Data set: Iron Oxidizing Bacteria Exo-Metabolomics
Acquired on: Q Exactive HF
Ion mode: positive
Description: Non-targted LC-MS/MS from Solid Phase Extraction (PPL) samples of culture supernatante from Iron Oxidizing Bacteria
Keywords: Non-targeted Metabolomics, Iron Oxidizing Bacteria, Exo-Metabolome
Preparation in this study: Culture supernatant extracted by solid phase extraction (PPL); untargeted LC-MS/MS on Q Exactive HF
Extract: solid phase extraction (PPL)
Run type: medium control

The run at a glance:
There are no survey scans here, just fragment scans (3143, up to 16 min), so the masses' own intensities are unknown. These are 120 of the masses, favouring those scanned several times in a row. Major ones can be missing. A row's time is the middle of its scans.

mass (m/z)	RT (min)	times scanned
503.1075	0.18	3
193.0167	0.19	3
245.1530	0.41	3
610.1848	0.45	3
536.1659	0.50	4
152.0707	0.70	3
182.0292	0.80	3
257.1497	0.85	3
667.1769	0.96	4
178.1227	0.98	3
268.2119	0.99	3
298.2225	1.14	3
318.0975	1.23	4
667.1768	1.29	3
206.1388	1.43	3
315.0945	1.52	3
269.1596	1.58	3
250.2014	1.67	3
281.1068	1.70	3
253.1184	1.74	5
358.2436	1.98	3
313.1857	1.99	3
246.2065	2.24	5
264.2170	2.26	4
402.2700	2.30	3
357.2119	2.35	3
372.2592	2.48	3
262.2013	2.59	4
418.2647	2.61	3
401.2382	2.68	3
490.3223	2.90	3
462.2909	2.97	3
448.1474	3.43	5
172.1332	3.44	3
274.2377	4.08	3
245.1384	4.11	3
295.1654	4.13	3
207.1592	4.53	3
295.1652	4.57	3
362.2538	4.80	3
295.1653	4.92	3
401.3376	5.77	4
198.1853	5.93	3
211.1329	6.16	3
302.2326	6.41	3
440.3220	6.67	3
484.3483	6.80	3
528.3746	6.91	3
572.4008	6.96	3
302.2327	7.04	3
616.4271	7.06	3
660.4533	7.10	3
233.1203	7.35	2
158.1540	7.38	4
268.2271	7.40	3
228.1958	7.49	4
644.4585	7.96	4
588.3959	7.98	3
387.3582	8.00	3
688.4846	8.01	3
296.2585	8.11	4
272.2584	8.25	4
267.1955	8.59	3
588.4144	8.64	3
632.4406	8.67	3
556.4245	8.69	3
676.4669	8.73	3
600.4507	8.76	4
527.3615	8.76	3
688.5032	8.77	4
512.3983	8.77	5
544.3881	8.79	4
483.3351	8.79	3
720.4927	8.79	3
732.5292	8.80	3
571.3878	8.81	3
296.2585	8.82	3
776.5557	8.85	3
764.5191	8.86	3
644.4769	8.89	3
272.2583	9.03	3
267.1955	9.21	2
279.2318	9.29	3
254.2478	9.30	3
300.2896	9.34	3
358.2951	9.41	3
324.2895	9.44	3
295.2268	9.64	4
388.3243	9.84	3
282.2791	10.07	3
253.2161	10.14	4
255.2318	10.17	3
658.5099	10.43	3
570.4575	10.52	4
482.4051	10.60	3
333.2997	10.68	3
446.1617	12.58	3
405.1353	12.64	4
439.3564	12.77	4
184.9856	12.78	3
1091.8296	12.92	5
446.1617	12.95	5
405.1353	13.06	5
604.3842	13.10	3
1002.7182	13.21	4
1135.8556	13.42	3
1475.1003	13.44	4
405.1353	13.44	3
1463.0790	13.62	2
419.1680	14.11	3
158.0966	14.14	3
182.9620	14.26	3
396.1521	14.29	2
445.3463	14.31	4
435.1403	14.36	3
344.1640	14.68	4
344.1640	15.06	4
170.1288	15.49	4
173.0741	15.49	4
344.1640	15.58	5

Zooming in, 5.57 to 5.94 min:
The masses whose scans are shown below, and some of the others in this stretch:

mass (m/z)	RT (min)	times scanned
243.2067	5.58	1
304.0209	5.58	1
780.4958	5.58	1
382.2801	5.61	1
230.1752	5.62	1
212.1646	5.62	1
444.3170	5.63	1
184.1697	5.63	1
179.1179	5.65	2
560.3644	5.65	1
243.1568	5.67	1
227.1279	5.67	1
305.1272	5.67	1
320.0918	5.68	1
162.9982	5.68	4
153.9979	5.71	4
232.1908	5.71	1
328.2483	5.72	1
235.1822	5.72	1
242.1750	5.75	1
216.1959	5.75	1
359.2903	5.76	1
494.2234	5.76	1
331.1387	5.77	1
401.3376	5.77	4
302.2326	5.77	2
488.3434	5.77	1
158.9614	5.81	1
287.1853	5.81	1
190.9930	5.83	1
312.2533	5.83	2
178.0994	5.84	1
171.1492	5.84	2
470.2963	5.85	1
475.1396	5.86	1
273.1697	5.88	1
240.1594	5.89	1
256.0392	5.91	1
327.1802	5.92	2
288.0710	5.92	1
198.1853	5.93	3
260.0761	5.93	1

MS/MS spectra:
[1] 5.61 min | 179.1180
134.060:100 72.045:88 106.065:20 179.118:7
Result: Ion formula C10H15N2O+; adduct and structure open. Class: Benzene and substituted derivatives.
Peaks: 179.118 C10H15N2O+ (precursor) | 134.060 C8H8NO+ (loss of C2H7N) | 106.065 C7H8N+ (loss of C3H7NO) | 72.045 C3H6NO+

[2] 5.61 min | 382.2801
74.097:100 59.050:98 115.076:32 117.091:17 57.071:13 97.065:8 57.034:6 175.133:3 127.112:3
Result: Ion formula C18H40NO7+; adduct and structure open. Class: Organooxygen compounds.
Peaks: 117.091 C6H13O2+ | 115.076 C6H11O2+ | 97.065 C6H9O+ | 59.050 C3H7O+ | 57.071 C4H9+ | 57.034 C3H5O+

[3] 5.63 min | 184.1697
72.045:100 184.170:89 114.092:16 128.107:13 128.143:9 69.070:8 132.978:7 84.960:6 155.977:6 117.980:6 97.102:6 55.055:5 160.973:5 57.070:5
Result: Ion formula C11H22NO+; adduct and structure open. May be an in-source fragment.
Peaks: 184.170 C11H22NO+ (precursor) | 128.143 C8H18N+ (loss of C3H4O) | 128.107 C7H14NO+ (loss of C4H8) | 114.092 C6H12NO+ (loss of C5H10) | 97.102 C7H13+ (loss of C4H9NO) | 72.045 C3H6NO+ | 69.070 C5H9+ | 57.070 C4H9+ | 55.055 C4H7+

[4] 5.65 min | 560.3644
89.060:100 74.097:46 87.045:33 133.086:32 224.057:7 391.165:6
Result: Fragments with one fitting formula: 89.060 C4H9O2+, 87.045 C4H7O2+, 74.097 C4H12N+. Possible markers: 89.060 (polyethylene glycol unit).

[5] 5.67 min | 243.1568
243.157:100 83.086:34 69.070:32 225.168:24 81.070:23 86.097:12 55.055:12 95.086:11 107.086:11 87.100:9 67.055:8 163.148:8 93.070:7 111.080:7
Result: No confident match or formula.

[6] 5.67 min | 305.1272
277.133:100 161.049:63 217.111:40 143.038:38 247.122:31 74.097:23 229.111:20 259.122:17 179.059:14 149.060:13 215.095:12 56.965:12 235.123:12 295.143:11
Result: Neutral losses: CO to 277.133, CH2O2 to 259.122. Fragments with one fitting formula: 74.097 C4H12N+.

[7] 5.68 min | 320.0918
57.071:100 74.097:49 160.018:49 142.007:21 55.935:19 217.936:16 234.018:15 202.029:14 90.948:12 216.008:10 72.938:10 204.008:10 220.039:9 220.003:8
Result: Fragments with one fitting formula: 74.097 C4H12N+.

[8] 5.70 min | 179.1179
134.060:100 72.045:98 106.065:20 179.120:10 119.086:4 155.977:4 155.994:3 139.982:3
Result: Ion formula C10H15N2O+; adduct and structure open. Class: Benzene and substituted derivatives.
Peaks: 179.120 C10H15N2O+ (precursor) | 134.060 C8H8NO+ (loss of C2H7N) | 106.065 C7H8N+ (loss of C3H7NO) | 72.045 C3H6NO+

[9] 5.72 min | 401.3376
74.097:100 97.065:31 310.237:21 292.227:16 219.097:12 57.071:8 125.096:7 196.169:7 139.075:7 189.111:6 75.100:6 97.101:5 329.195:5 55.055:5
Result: Ranked ion formulas (unconfirmed): C22H45N2O4+ 0.60. Top candidate: [M+H]+ of C22H44N2O4. Assuming C22H45N2O4+: peaks explained: 196.169 C12H22NO+, 139.075 C8H11O2+, 125.096 C8H13O+, 97.101 C7H13+, 97.065 C6H9O+, 74.097 C4H12N+, 57.071 C4H9+, 55.055 C4H7+.

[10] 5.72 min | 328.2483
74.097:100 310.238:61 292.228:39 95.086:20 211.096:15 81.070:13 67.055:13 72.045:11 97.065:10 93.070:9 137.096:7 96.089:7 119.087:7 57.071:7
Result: Ion formula C18H34NO4+; adduct and structure open.
Peaks: 310.238 C18H32NO3+ (loss of H2O) | 292.228 C18H30NO2+ (loss of 2 H2O) | 137.096 C9H13O+ | 119.087 C9H11+ | 97.065 C6H9O+ | 95.086 C7H11+ | 93.070 C7H9+ | 81.070 C6H9+ | 74.097 C4H12N+ | 72.045 C3H6NO+ | 67.055 C5H7+ | 57.071 C4H9+
Chance of each structure for C18H33NO4 [M+H]+: 10-nitrooleic acid, CCCCCCCCC(=CCCCCCCCC(=O)O)[N+](=O)[O-]: 15% | not listed: 85%

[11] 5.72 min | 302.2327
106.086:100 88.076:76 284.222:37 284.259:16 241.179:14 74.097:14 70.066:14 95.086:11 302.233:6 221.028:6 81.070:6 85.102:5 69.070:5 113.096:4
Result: Likely formula C16H31NO4 ([M+H]+, ion C16H32NO4+). Class: Fatty Acyls.
Peaks: 302.233 C16H32NO4+ (precursor) | 113.096 C7H13O+ | 106.086 C4H12NO2+ | 95.086 C7H11+ | 88.076 C4H10NO+ | 85.102 C6H13+ | 81.070 C6H9+ | 74.097 C4H12N+ | 70.066 C4H8N+ | 69.070 C5H9+

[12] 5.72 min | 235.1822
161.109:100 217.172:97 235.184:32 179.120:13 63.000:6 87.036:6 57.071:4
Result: Likely formula C12H27O2P ([M+H]+, ion C12H28O2P+).
Peaks: 235.184 C12H28O2P+ (precursor) | 179.120 C8H20O2P+ (loss of C4H8)

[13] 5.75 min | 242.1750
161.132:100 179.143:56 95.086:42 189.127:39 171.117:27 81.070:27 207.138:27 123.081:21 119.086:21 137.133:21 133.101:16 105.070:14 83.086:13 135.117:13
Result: Ion formula C13H24NO3+; adduct and structure open.
Peaks: 207.138 C13H19O2+ (loss of H2O + NH3) | 189.127 C13H17O+ (loss of 2 H2O + NH3) | 179.143 C12H19O+ (loss of CH5NO2) | 171.117 C13H15+ | 161.132 C12H17+ | 137.133 C10H17+ | 135.117 C10H15+ | 133.101 C10H13+ | 123.081 C8H11O+ | 119.086 C9H11+ | 105.070 C8H9+ | 95.086 C7H11+ | 83.086 C6H11+ | 81.070 C6H9+

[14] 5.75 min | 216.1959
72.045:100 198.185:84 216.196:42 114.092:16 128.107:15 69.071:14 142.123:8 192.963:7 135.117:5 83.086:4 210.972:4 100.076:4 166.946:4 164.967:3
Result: Likely formula C12H25NO2 ([M+H]+, ion C12H26NO2+). Class: Fatty Acyls.
Peaks: 216.196 C12H26NO2+ (precursor) | 198.185 C12H24NO+ (loss of H2O) | 142.123 C8H16NO+ (loss of C4H10O) | 135.117 C10H15+ | 128.107 C7H14NO+ (loss of C5H12O) | 114.092 C6H12NO+ | 83.086 C6H11+ | 72.045 C3H6NO+ | 69.071 C5H9+

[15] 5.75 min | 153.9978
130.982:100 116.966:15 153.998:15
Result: Likely inorganic or metal-containing ion.

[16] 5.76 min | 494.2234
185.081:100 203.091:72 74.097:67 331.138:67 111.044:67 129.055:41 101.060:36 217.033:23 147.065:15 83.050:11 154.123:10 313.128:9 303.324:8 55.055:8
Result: Ion formula C21H36NO12+; adduct and structure open.
Peaks: 203.091 C9H15O5+ | 185.081 C9H13O4+ | 154.123 C9H16NO+ | 147.065 C6H11O4+ | 129.055 C6H9O3+ | 111.044 C6H7O2+ | 101.060 C5H9O2+ | 83.050 C5H7O+ | 55.055 C4H7+

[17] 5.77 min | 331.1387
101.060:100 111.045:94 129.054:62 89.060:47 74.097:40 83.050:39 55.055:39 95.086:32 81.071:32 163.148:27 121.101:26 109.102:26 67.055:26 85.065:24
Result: Tentative composition C15H23O8+.
Peaks: 163.148 C12H19+ | 129.054 C6H9O3+ | 121.101 C9H13+ | 111.045 C6H7O2+ | 109.102 C8H13+ | 101.060 C5H9O2+ | 95.086 C7H11+ | 89.060 C4H9O2+ | 85.065 C5H9O+ | 83.050 C5H7O+ | 81.071 C6H9+ | 67.055 C5H7+ | 55.055 C4H7+

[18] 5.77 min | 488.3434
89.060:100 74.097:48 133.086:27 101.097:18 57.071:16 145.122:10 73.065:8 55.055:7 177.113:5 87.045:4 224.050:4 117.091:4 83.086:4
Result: Ion formula C22H50NO10+; adduct and structure open. Class: Organooxygen compounds.
Peaks: 177.113 C8H17O4+ | 145.122 C8H17O2+ | 133.086 C6H13O3+ | 101.097 C6H13O+ | 89.060 C4H9O2+ | 87.045 C4H7O2+ | 73.065 C4H9O+ | 57.071 C4H9+ | 55.055 C4H7+

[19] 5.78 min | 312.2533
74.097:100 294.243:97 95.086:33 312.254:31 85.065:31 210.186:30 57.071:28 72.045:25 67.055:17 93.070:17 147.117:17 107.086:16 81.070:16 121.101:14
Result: Ion formula C18H34NO3+; adduct and structure open.
Peaks: 312.254 C18H34NO3+ (precursor) | 294.243 C18H32NO2+ (loss of H2O) | 210.186 C13H24NO+ | 147.117 C11H15+ | 121.101 C9H13+ | 107.086 C8H11+ | 95.086 C7H11+ | 93.070 C7H9+ | 85.065 C5H9O+ | 81.070 C6H9+ | 74.097 C4H12N+ | 72.045 C3H6NO+ | 67.055 C5H7+ | 57.071 C4H9+

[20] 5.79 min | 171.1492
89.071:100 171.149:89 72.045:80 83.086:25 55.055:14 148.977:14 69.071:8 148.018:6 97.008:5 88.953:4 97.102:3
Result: Likely formula C9H18N2O ([M+H]+, ion C9H19N2O+).
Peaks: 171.149 C9H19N2O+ (precursor) | 89.071 C3H9N2O+ (loss of C6H10) | 83.086 C6H11+ (loss of C3H8N2O) | 72.045 C3H6NO+ (loss of C6H13N) | 69.071 C5H9+ | 55.055 C4H7+
Chance of each structure for C9H18N2O [M+H]+: 3-Cyclohexyl-1,1-dimethylurea, CN(C)C(=O)NC1CCCCC1: 50% | not listed: 50%

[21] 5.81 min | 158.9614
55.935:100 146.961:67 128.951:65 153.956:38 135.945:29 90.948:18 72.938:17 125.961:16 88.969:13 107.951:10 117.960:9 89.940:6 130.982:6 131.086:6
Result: Likely salt cluster ion.

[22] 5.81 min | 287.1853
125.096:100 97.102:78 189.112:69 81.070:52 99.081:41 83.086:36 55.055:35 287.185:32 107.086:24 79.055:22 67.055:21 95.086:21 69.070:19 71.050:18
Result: Tentative composition C15H27O5+.
Peaks: 287.185 C15H27O5+ (precursor) | 189.112 C9H17O4+ (loss of C6H10O) | 125.096 C8H13O+ | 107.086 C8H11+ | 99.081 C6H11O+ | 97.102 C7H13+ | 95.086 C7H11+ | 83.086 C6H11+ | 81.070 C6H9+ | 79.055 C6H7+ | 71.050 C4H7O+ | 69.070 C5H9+ | 67.055 C5H7+ | 55.055 C4H7+

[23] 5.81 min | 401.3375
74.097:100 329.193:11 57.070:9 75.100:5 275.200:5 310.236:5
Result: Ranked ion formulas (unconfirmed): C22H45N2O4+ 0.60. Top candidate: [M+H]+ of C22H44N2O4. Assuming C22H45N2O4+: assigned ions: 74.097 C4H12N+, 57.070 C4H9+.

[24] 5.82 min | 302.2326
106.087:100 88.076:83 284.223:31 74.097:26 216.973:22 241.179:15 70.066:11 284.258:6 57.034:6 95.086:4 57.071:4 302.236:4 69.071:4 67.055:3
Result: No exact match. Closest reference: Lauryl diethanolamide, CCCCCCCCCCCC(=O)N(CCO)CCO ([M+H]+ 288.2533), shifted by +13.9793 (+O -H2). Likely C16H31NO4, observed as [M+H]+. The scaffold is a hypothesis.
Peaks: 302.236 C16H32NO4+ (precursor) | 284.223 C16H30NO3+ (loss of H2O) | 106.087 C4H12NO2+ | 95.086 C7H11+ | 88.076 C4H10NO+ | 70.066 C4H8N+ | 57.071 C4H9+

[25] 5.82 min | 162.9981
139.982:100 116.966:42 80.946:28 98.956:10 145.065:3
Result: Likely inorganic or metal-containing ion.

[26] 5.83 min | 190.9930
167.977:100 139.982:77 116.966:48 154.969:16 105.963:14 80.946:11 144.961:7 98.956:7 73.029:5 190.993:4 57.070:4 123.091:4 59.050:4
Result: Likely inorganic or metal-containing ion.

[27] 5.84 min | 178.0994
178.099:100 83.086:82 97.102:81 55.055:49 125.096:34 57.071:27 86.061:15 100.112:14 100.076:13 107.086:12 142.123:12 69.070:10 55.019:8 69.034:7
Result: Likely formula C8H16ClNO ([M+H]+, ion C8H17ClNO+).
Peaks: 178.099 C8H17ClNO+ (precursor) | 142.123 C8H16NO+ (loss of HCl) | 100.112 C6H14N+ (loss of C2H3ClO) | 100.076 C5H10NO+ (loss of C3H7Cl) | 97.102 C7H13+ (loss of CH4ClNO) | 86.061 C4H8NO+ (loss of C4H9Cl) | 83.086 C6H11+ (loss of C2H6ClNO) | 69.070 C5H9+ | 69.034 C4H5O+ | 57.071 C4H9+ | 55.055 C4H7+ | 55.019 C3H3O+
Chance of each structure for C8H16ClNO [M+H]+: 8-chlorooctanamide, NC(=O)CCCCCCCCl: 34% | 3-chlorooctanamide, CCCCCC(Cl)CC(N)=O: 6% | not listed: 60%

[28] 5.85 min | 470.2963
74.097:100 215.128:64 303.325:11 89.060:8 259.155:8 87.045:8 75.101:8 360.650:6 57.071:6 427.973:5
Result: Fragments with one fitting formula: 89.060 C4H9O2+, 74.097 C4H12N+.

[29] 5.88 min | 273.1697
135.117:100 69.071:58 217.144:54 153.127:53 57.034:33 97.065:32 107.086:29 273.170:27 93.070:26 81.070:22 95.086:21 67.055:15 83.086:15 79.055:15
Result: Likely formula C14H24O5 ([M+H]+, ion C14H25O5+).
Peaks: 273.170 C14H25O5+ (precursor) | 217.144 C11H21O4+ (loss of C3H4O) | 153.127 C10H17O+ | 135.117 C10H15+ | 107.086 C8H11+ | 97.065 C6H9O+ | 95.086 C7H11+ | 93.070 C7H9+ | 83.086 C6H11+ | 81.070 C6H9+ | 79.055 C6H7+ | 69.071 C5H9+ | 67.055 C5H7+ | 57.034 C3H5O+

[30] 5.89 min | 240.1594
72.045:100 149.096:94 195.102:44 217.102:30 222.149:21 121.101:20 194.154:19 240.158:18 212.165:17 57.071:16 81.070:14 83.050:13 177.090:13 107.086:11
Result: Ion formula C13H22NO3+; adduct and structure open.
Peaks: 240.158 C13H22NO3+ (precursor) | 222.149 C13H20NO2+ (loss of H2O) | 212.165 C12H22NO2+ (loss of CO) | 195.102 C11H15O3+ (loss of C2H7N) | 194.154 C12H20NO+ (loss of CH2O2) | 149.096 C10H13O+ (loss of C3H9NO2) | 121.101 C9H13+ | 107.086 C8H11+ | 83.050 C5H7O+ | 81.070 C6H9+ | 72.045 C3H6NO+ | 57.071 C4H9+

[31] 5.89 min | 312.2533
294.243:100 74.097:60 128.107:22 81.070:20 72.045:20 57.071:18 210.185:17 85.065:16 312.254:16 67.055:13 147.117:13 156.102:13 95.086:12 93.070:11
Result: Ion formula C18H34NO3+; adduct and structure open.
Peaks: 312.254 C18H34NO3+ (precursor) | 294.243 C18H32NO2+ (loss of H2O) | 210.185 C13H24NO+ | 156.102 C8H14NO2+ | 147.117 C11H15+ | 128.107 C7H14NO+ | 95.086 C7H11+ | 93.070 C7H9+ | 85.065 C5H9O+ | 81.070 C6H9+ | 74.097 C4H12N+ | 72.045 C3H6NO+ | 67.055 C5H7+ | 57.071 C4H9+

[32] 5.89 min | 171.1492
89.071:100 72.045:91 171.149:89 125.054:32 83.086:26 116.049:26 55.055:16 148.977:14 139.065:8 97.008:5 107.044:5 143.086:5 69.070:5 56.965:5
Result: Likely formula C9H18N2O ([M+H]+, ion C9H19N2O+).
Peaks: 171.149 C9H19N2O+ (precursor) | 89.071 C3H9N2O+ (loss of C6H10) | 83.086 C6H11+ (loss of C3H8N2O) | 72.045 C3H6NO+ (loss of C6H13N) | 69.070 C5H9+ | 55.055 C4H7+
Chance of each structure for C9H18N2O [M+H]+: 3-Cyclohexyl-1,1-dimethylurea, CN(C)C(=O)NC1CCCCC1: 48% | not listed: 52%

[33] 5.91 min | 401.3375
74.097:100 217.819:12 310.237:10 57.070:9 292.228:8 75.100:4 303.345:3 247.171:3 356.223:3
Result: Ranked ion formulas (unconfirmed): C22H45N2O4+ 0.51. Top candidate: [M+H]+ of C22H44N2O4. Assuming C22H45N2O4+: assigned product ions: 74.097 C4H12N+, 57.070 C4H9+.

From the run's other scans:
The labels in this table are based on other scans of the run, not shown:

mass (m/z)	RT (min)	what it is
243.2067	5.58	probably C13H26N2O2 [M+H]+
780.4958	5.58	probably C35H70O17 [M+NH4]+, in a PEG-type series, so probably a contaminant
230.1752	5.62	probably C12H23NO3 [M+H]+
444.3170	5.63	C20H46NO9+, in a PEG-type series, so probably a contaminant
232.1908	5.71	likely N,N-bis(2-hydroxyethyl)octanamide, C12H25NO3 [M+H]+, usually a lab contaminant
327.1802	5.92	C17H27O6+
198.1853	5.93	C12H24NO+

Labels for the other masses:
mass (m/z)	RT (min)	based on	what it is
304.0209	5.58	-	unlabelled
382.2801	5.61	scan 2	C18H40NO7+
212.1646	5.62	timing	probably [M+H-H2O]+ of the molecule that gives 230.1752 (C12H23NO3)
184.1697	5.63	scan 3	C11H22NO+
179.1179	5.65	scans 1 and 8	C10H15N2O+
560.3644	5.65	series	likely an ethoxylated polymer, in a series with steps of C2H4O
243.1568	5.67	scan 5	unlabelled
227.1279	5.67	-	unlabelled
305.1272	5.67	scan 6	unlabelled
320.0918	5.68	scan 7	unlabelled
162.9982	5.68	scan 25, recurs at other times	probably an inorganic or metal-containing ion (perhaps background, or a peak's tail)
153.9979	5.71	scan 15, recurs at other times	probably an inorganic or metal-containing ion (perhaps background, or a peak's tail)
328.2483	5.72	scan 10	C18H34NO4+
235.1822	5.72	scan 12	probably C12H27O2P [M+H]+
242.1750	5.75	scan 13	C13H24NO3+
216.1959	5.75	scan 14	probably C12H25NO2 [M+H]+
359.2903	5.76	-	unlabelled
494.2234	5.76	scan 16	C21H36NO12+
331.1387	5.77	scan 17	tentatively C15H23O8+
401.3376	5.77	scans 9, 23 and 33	unlabelled
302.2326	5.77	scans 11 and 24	probably C16H31NO4 [M+H]+
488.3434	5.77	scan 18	C22H50NO10+, in a PEG-type series, so probably a contaminant
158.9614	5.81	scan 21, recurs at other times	probably a salt cluster ion (perhaps background, or a peak's tail)
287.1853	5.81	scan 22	tentatively C15H27O5+
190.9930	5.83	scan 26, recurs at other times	probably an inorganic or metal-containing ion (perhaps background, or a peak's tail)
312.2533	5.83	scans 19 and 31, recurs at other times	C18H34NO3+ (perhaps background, or a peak's tail)
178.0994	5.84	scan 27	probably C8H16ClNO [M+H]+
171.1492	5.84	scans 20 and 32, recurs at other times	probably C9H18N2O [M+H]+ (perhaps background, or a peak's tail)
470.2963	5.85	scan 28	unlabelled
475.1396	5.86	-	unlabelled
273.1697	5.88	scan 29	probably C14H24O5 [M+H]+
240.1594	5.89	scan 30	C13H22NO3+
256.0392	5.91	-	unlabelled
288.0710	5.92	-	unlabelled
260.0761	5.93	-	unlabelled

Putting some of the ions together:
- At 5.62 min, 2 masses probably come from one molecule, C12H23NO3: 230.1752 [M+H]+ and 212.1646 [M+H-H2O]+.